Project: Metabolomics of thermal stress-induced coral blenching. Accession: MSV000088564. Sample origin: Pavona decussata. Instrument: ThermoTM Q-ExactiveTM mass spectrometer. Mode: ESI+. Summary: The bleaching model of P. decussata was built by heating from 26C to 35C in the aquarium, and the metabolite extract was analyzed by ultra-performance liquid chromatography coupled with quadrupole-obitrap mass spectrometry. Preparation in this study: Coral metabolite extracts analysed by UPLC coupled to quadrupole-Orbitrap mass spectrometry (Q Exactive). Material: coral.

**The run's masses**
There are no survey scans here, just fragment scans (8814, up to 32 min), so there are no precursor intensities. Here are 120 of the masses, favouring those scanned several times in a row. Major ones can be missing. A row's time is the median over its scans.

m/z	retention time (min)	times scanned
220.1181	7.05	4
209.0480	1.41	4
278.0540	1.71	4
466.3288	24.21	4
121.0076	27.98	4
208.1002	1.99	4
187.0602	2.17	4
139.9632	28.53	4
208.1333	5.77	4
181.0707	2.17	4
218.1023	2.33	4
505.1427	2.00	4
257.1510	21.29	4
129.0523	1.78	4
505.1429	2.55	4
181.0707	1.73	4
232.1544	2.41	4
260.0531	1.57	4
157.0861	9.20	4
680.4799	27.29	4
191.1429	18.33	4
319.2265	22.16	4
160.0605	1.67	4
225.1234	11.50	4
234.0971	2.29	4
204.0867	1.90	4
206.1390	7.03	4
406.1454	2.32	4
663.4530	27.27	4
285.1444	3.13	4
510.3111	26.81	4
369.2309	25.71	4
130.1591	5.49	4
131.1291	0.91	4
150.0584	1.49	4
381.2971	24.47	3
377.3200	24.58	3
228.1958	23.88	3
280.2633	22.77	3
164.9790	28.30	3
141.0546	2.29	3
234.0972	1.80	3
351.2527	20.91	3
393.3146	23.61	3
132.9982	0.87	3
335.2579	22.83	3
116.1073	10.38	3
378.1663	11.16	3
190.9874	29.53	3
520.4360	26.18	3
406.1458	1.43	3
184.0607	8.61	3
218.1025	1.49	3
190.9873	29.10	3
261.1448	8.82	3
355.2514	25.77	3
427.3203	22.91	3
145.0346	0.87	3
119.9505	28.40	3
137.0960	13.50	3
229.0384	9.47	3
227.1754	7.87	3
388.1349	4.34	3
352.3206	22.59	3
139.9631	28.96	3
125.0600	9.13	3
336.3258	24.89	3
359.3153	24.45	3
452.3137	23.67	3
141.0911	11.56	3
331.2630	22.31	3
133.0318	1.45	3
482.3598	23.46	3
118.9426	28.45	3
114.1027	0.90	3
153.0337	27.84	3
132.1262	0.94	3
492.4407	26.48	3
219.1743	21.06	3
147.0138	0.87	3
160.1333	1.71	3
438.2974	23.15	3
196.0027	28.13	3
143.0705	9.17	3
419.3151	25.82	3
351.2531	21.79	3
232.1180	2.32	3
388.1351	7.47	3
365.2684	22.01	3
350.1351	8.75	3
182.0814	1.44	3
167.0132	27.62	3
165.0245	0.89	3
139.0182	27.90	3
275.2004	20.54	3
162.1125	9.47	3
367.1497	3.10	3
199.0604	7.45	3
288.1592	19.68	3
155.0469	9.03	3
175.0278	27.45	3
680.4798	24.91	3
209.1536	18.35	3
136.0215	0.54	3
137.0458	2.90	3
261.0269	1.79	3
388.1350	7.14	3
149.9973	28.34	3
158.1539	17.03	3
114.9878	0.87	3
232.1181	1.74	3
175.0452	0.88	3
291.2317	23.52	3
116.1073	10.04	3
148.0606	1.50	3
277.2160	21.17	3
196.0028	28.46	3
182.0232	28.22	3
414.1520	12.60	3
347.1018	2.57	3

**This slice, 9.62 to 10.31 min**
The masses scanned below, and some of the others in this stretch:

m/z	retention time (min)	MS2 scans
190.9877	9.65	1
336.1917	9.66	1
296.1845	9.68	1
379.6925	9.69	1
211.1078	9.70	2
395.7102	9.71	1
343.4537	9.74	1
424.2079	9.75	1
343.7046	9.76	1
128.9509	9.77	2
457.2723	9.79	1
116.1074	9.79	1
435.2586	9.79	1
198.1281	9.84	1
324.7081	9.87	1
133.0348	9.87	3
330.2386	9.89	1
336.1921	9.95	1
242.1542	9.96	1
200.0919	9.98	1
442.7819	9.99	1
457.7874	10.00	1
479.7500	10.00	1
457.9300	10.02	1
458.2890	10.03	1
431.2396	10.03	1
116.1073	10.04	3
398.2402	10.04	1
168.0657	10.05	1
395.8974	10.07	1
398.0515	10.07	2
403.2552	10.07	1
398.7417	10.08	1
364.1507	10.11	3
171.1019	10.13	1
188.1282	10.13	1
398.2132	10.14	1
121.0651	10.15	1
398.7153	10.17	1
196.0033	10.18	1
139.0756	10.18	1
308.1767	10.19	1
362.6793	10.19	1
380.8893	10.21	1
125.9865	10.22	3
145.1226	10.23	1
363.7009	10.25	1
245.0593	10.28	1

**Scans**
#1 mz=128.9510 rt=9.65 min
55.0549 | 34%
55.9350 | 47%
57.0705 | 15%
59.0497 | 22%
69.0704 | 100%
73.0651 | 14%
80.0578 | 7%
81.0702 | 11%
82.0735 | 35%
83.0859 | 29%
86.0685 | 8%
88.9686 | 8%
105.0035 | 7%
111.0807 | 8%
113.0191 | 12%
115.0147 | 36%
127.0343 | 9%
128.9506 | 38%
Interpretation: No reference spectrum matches. No confident formula.

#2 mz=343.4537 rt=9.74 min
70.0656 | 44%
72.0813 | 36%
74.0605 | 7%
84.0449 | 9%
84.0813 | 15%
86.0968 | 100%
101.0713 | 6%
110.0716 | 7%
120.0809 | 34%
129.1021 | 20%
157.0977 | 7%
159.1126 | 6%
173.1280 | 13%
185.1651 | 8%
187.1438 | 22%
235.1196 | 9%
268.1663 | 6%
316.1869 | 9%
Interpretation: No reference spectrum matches. No confident formula. Fragments with one fitting formula: 129.1021 C6H13N2O+, 120.0809 C8H10N+, 110.0716 C5H8N3+, 101.0713 C4H9N2O+, 86.0968 C5H12N+, 84.0813 C5H10N+, 84.0449 C4H6NO+, 74.0605 C3H8NO+, 72.0813 C4H10N+, 70.0656 C4H8N+.

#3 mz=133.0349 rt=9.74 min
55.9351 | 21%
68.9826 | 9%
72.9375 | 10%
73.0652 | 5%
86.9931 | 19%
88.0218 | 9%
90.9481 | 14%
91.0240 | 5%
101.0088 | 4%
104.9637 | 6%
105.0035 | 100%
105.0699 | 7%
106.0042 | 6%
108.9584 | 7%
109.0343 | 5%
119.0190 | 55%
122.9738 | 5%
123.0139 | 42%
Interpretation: Reads as magnesium adduct ion (MgC3H9O4+). (p = 0.97)

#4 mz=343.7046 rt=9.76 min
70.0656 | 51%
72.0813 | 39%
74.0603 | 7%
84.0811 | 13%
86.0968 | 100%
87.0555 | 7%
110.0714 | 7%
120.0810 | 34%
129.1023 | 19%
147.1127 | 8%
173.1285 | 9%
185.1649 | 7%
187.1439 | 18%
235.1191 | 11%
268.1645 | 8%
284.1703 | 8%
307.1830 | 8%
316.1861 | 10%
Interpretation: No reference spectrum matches. No confident formula. Fragments with one fitting formula: 129.1023 C6H13N2O+, 120.0810 C8H10N+, 110.0714 C5H8N3+, 87.0555 C3H7N2O+, 86.0968 C5H12N+, 84.0811 C5H10N+, 74.0603 C3H8NO+, 72.0813 C4H10N+, 70.0656 C4H8N+.

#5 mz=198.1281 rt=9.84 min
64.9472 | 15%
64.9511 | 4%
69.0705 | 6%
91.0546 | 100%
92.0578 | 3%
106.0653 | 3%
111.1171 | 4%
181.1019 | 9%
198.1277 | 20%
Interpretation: Ion formula C14H16N+; adduct and structure open. (p = 1.00). Likely class: Benzene and substituted derivatives.
Assigned peaks: 198.1277 C14H16N+ precursor | 181.1019 C14H13+ (NH3 lost) | 91.0546 C7H7+ | 69.0705 C5H9+

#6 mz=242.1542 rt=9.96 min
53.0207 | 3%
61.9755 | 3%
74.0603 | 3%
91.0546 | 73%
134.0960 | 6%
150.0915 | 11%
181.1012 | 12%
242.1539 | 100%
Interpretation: Ion formula C16H20NO+; adduct and structure open. (p = 1.00). Likely class: Benzene and substituted derivatives.
Assigned peaks: 242.1539 C16H20NO+ precursor | 181.1012 C14H13+ (C2H7NO lost) | 150.0915 C9H12NO+ (C7H8 lost) | 134.0960 C9H12N+ | 91.0546 C7H7+

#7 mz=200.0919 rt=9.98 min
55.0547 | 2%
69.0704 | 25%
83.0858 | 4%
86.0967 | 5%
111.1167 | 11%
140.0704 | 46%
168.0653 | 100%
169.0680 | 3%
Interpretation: Ion formula C9H14NO4+; adduct and structure open. (p = 0.99).
Assigned peaks: 168.0653 C8H10NO3+ (CH4O lost) | 140.0704 C7H10NO2+ (C2H4O2 lost) | 86.0967 C5H12N+ | 69.0704 C5H9+

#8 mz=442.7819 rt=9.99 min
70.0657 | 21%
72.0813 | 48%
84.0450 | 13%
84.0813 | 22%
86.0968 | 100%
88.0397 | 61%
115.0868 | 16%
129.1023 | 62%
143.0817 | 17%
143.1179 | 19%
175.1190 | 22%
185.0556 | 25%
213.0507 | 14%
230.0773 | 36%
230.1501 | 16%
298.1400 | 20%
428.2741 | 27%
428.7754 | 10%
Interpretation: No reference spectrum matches. No confident formula. Fragments with one fitting formula: 143.1179 C7H15N2O+, 143.0817 C6H11N2O2+, 129.1023 C6H13N2O+, 115.0868 C5H11N2O+, 88.0397 C3H6NO2+, 86.0968 C5H12N+, 84.0813 C5H10N+, 84.0450 C4H6NO+, 72.0813 C4H10N+, 70.0657 C4H8N+.

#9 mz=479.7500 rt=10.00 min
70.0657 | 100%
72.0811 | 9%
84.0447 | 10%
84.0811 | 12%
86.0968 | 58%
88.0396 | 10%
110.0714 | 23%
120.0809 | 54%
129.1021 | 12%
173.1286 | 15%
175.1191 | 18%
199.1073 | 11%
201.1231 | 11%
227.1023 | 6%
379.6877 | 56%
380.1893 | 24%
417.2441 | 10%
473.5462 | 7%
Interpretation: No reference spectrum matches. No confident formula. Fragments with one fitting formula: 173.1286 C8H17N2O2+, 120.0809 C8H10N+, 110.0714 C5H8N3+, 88.0396 C3H6NO2+, 86.0968 C5H12N+, 84.0811 C5H10N+, 84.0447 C4H6NO+, 72.0811 C4H10N+, 70.0657 C4H8N+.

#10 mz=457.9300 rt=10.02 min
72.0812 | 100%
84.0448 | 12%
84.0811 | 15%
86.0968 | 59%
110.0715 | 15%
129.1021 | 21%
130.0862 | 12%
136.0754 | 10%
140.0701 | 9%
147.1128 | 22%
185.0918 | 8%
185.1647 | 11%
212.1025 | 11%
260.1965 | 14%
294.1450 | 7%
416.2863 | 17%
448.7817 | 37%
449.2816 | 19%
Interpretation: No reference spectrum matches. No confident formula. Fragments with one fitting formula: 147.1128 C6H15N2O2+, 130.0862 C6H12NO2+, 129.1021 C6H13N2O+, 110.0715 C5H8N3+, 86.0968 C5H12N+, 84.0811 C5H10N+, 84.0448 C4H6NO+, 72.0812 C4H10N+.

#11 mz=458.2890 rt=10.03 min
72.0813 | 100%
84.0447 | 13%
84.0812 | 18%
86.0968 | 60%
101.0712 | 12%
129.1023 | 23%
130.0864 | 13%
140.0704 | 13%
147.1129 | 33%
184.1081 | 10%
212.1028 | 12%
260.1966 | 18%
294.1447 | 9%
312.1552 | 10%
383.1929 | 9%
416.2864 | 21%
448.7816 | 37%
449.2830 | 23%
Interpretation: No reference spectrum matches. No confident formula. Fragments with one fitting formula: 147.1129 C6H15N2O2+, 130.0864 C6H12NO2+, 129.1023 C6H13N2O+, 101.0712 C4H9N2O+, 86.0968 C5H12N+, 84.0812 C5H10N+, 84.0447 C4H6NO+, 72.0813 C4H10N+.

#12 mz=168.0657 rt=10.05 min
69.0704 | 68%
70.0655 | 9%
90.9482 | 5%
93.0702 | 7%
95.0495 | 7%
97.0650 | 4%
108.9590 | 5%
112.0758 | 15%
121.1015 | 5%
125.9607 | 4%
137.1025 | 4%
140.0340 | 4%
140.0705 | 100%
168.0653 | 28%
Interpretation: Ion formula C8H10NO3+; adduct and structure open. (p = 0.99).
Assigned peaks: 168.0653 C8H10NO3+ precursor | 140.0705 C7H10NO2+ (CO lost) | 140.0340 C6H6NO3+ (C2H4 lost) | 112.0758 C6H10NO+ (C2O2 lost) | 95.0495 C6H7O+ (C2H3NO2 lost) | 93.0702 C7H9+ (CHNO3 lost) | 70.0655 C4H8N+ (C4H2O3 lost) | 69.0704 C5H9+ (C3HNO3 lost)

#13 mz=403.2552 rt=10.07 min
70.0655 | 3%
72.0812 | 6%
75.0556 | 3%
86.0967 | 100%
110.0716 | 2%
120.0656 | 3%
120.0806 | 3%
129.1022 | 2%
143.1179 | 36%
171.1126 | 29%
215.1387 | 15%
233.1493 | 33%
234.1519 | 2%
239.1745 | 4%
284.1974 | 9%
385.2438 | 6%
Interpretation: Likely formula C18H34N4O6 ([M+H]+, ion C18H35N4O6+). (p = 0.99). Likely class: Polypeptides.
Assigned peaks: 284.1974 C14H26N3O3+ | 233.1493 C10H21N2O4+ | 215.1387 C10H19N2O3+ | 171.1126 C8H15N2O2+ | 143.1179 C7H15N2O+ | 86.0967 C5H12N+ | 72.0812 C4H10N+

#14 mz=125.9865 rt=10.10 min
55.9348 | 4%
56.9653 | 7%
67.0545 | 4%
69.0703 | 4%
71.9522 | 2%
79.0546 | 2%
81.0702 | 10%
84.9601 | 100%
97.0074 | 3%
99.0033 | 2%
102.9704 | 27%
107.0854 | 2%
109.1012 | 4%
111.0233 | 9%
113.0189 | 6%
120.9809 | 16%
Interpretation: Reads as calcium adduct ion (CaC3H4NO2+). (p = 0.65)

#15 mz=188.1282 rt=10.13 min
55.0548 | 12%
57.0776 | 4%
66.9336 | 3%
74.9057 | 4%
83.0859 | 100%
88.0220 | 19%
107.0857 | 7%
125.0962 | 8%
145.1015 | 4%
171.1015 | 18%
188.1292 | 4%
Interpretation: Likely formula C9H14O3 ([M+NH4]+, ion C9H18NO3+). (p = 0.83).
Assigned peaks: 188.1292 C9H18NO3+ precursor | 171.1015 C9H15O3+ (NH3 lost) | 125.0962 C8H13O+ (CH5NO2 lost) | 107.0857 C8H11+ | 83.0859 C6H11+ | 55.0548 C4H7+

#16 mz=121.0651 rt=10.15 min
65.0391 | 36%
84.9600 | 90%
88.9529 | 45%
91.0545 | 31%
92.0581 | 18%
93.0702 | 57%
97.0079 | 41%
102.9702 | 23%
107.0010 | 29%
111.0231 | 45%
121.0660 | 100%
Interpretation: Ion formula C8H9O+; adduct and structure open. Another ion of the same compound would help confirm this.

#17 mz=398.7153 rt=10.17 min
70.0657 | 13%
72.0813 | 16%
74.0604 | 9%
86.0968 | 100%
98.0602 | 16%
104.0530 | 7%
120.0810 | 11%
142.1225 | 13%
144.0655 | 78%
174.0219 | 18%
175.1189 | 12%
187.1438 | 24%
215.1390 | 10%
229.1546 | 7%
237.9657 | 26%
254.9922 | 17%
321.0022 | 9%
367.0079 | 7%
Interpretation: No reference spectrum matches. No confident formula. Fragments with one fitting formula: 144.0655 C6H10NO3+, 120.0810 C8H10N+, 98.0602 C5H8NO+, 86.0968 C5H12N+, 74.0604 C3H8NO+, 72.0813 C4H10N+, 70.0657 C4H8N+.

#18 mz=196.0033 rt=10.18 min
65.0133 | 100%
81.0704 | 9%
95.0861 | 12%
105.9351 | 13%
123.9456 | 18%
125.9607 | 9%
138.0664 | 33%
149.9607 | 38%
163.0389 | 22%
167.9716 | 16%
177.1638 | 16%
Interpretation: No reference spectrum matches. No confident formula. Losses from the precursor: C2H4 to 167.9716, C2H6O to 149.9607.

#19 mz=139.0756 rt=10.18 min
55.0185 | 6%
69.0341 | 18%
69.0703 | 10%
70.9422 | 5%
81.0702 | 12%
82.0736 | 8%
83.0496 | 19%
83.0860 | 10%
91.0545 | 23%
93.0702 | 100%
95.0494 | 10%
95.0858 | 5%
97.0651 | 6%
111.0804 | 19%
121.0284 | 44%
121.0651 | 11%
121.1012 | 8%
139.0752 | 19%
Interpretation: Ion formula C8H11O2+; adduct and structure open. (p = 1.00).
Assigned peaks: 139.0752 C8H11O2+ precursor | 121.0651 C8H9O+ (H2O lost) | 111.0804 C7H11O+ (CO lost) | 97.0651 C6H9O+ (C2H2O lost) | 95.0858 C7H11+ (CO2 lost) | 95.0494 C6H7O+ (C2H4O lost) | 93.0702 C7H9+ (CH2O2 lost) | 91.0545 C7H7+ (CH4O2 lost) | 83.0860 C6H11+ (C2O2 lost) | 83.0496 C5H7O+ (C3H4O lost) | 81.0702 C6H9+ (C2H2O2 lost) | 69.0703 C5H9+ (C3H2O2 lost) | 69.0341 C4H5O+ (C4H6O lost) | 55.0185 C3H3O+ (C5H8O lost)

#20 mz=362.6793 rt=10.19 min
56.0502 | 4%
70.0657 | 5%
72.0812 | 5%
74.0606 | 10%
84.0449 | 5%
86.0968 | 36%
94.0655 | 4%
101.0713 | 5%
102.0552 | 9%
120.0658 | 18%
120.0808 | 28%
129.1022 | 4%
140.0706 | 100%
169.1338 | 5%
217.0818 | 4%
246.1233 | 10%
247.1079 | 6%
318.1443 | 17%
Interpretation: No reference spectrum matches. No confident formula. Fragments with one fitting formula: 140.0706 C7H10NO2+, 120.0808 C8H10N+, 120.0658 C4H10NO3+, 102.0552 C4H8NO2+, 101.0713 C4H9N2O+, 86.0968 C5H12N+, 84.0449 C4H6NO+, 74.0606 C3H8NO+, 72.0812 C4H10N+, 70.0657 C4H8N+.

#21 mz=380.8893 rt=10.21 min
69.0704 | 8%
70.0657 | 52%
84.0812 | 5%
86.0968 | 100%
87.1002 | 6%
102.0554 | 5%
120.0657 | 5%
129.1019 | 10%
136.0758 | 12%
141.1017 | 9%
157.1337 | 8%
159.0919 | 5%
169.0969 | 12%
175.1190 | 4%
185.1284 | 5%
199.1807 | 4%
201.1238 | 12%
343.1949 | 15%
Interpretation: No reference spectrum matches. No confident formula. Fragments with one fitting formula: 159.0919 C10H11N2+, 157.1337 C8H17N2O+, 136.0758 C8H10NO+, 86.0968 C5H12N+, 84.0812 C5H10N+, 70.0657 C4H8N+, 69.0704 C5H9+.

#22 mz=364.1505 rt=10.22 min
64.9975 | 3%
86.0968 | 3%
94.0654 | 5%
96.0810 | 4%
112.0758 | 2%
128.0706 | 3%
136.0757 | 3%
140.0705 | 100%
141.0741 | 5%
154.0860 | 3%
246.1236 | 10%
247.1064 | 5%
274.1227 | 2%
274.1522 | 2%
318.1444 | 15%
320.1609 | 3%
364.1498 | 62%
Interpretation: Tentative composition C17H22N3O6+. (p = 0.59).
Assigned peaks: 364.1498 C17H22N3O6+ precursor | 318.1444 C16H20N3O4+ (CH2O2 lost) | 246.1236 C13H16N3O2+ | 140.0705 C7H10NO2+ | 94.0654 C6H8N+

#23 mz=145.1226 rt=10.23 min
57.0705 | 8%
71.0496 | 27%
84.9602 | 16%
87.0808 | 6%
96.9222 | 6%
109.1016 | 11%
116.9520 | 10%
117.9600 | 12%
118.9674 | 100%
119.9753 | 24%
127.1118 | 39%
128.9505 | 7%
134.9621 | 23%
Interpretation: Likely formula C8H16O2 ([M+H]+, ion C8H17O2+). Some main peaks are unassigned, so the spectrum may be mixed.

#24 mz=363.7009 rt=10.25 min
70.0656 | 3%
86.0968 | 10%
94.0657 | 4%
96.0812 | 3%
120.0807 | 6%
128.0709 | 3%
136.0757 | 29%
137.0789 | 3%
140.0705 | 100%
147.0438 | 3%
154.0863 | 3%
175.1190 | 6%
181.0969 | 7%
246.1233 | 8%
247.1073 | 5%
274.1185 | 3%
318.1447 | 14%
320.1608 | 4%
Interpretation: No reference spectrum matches. No confident formula. Fragments with one fitting formula: 140.0705 C7H10NO2+, 136.0757 C8H10NO+, 120.0807 C8H10N+, 86.0968 C5H12N+.

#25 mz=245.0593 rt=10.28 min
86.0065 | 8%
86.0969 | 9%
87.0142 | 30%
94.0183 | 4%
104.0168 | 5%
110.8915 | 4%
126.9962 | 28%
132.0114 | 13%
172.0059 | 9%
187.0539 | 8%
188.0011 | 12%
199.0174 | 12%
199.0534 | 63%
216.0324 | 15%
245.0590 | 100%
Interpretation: Likely Pidotimod, O=C(O)C1CSCN1C(=O)C1CCC(O)=N1 (C9H12N2O4S, [M+H]+). (p = 0.89). Likely class: Carboxylic acids and derivatives.
Ranked candidates for C9H12N2O4S [M+H]+: Pidotimod, O=C(O)C1CSCN1C(=O)C1CCC(O)=N1 89% | other 11%
Assigned peaks: 245.0590 C9H13N2O4S+ precursor | 216.0324 C8H10NO4S+ (CH3N lost) | 199.0534 C8H11N2O2S+ (CH2O2 lost) | 199.0174 C7H7N2O3S+ (C2H6O lost) | 188.0011 C6H6NO4S+ (C3H7N lost) | 187.0539 C7H11N2O2S+ (C2H2O2 lost) | 172.0059 C6H6NO3S+ (C3H7NO lost) | 132.0114 C4H6NO2S+ | 126.9962 C4H3N2OS+ | 104.0168 C3H6NOS+ | 86.0065 C3H4NS+

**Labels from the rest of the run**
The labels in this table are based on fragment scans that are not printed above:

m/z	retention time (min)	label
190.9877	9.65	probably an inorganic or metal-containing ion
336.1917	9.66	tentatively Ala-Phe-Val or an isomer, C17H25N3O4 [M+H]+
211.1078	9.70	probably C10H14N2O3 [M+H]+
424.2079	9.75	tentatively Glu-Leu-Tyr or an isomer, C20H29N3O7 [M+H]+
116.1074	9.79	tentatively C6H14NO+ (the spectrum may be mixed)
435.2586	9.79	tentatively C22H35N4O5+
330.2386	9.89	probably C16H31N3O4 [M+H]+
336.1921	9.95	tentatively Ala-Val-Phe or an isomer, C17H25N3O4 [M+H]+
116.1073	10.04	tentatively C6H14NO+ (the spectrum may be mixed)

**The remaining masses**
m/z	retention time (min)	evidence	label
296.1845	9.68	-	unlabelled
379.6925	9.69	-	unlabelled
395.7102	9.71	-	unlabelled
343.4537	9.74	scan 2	unlabelled
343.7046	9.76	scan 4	unlabelled
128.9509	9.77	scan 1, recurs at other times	unlabelled (perhaps background, or a peak's tail)
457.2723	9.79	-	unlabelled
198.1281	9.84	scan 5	C14H16N+
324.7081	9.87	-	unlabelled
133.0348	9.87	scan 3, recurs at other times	probably a magnesium adduct ion (perhaps background, or a peak's tail)
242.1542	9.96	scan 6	C16H20NO+
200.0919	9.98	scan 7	C9H14NO4+
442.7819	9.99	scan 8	unlabelled
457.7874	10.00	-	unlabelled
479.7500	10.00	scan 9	unlabelled
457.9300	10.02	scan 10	unlabelled
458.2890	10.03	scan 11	unlabelled
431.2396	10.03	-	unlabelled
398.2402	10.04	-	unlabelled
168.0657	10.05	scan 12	C8H10NO3+
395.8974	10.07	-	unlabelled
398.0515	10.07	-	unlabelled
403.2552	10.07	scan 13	probably C18H34N4O6 [M+H]+
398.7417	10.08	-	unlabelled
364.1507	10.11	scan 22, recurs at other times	tentatively C17H22N3O6+ (perhaps background, or a peak's tail)
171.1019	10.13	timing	probably [M+H]+ of the molecule that gives 188.1282 (C9H14O3)
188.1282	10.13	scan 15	probably C9H14O3 [M+NH4]+
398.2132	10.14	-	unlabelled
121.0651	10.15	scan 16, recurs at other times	probably C8H9O+ (perhaps background, or a peak's tail)
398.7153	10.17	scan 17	unlabelled
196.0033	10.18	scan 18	unlabelled
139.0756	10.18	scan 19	C8H11O2+
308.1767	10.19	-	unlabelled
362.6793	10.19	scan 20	unlabelled
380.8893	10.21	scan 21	unlabelled
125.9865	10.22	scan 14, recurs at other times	probably a calcium adduct ion (perhaps background, or a peak's tail)
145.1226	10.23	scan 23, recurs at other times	probably C8H16O2 [M+H]+ (the spectrum may be mixed) (perhaps background, or a peak's tail)
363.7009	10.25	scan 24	unlabelled
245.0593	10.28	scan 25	likely Pidotimod, C9H12N2O4S [M+H]+

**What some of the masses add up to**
- At 10.13 min, 2 masses probably come from one molecule, C9H14O3: 188.1282 [M+NH4]+ and 171.1019 [M+H]+.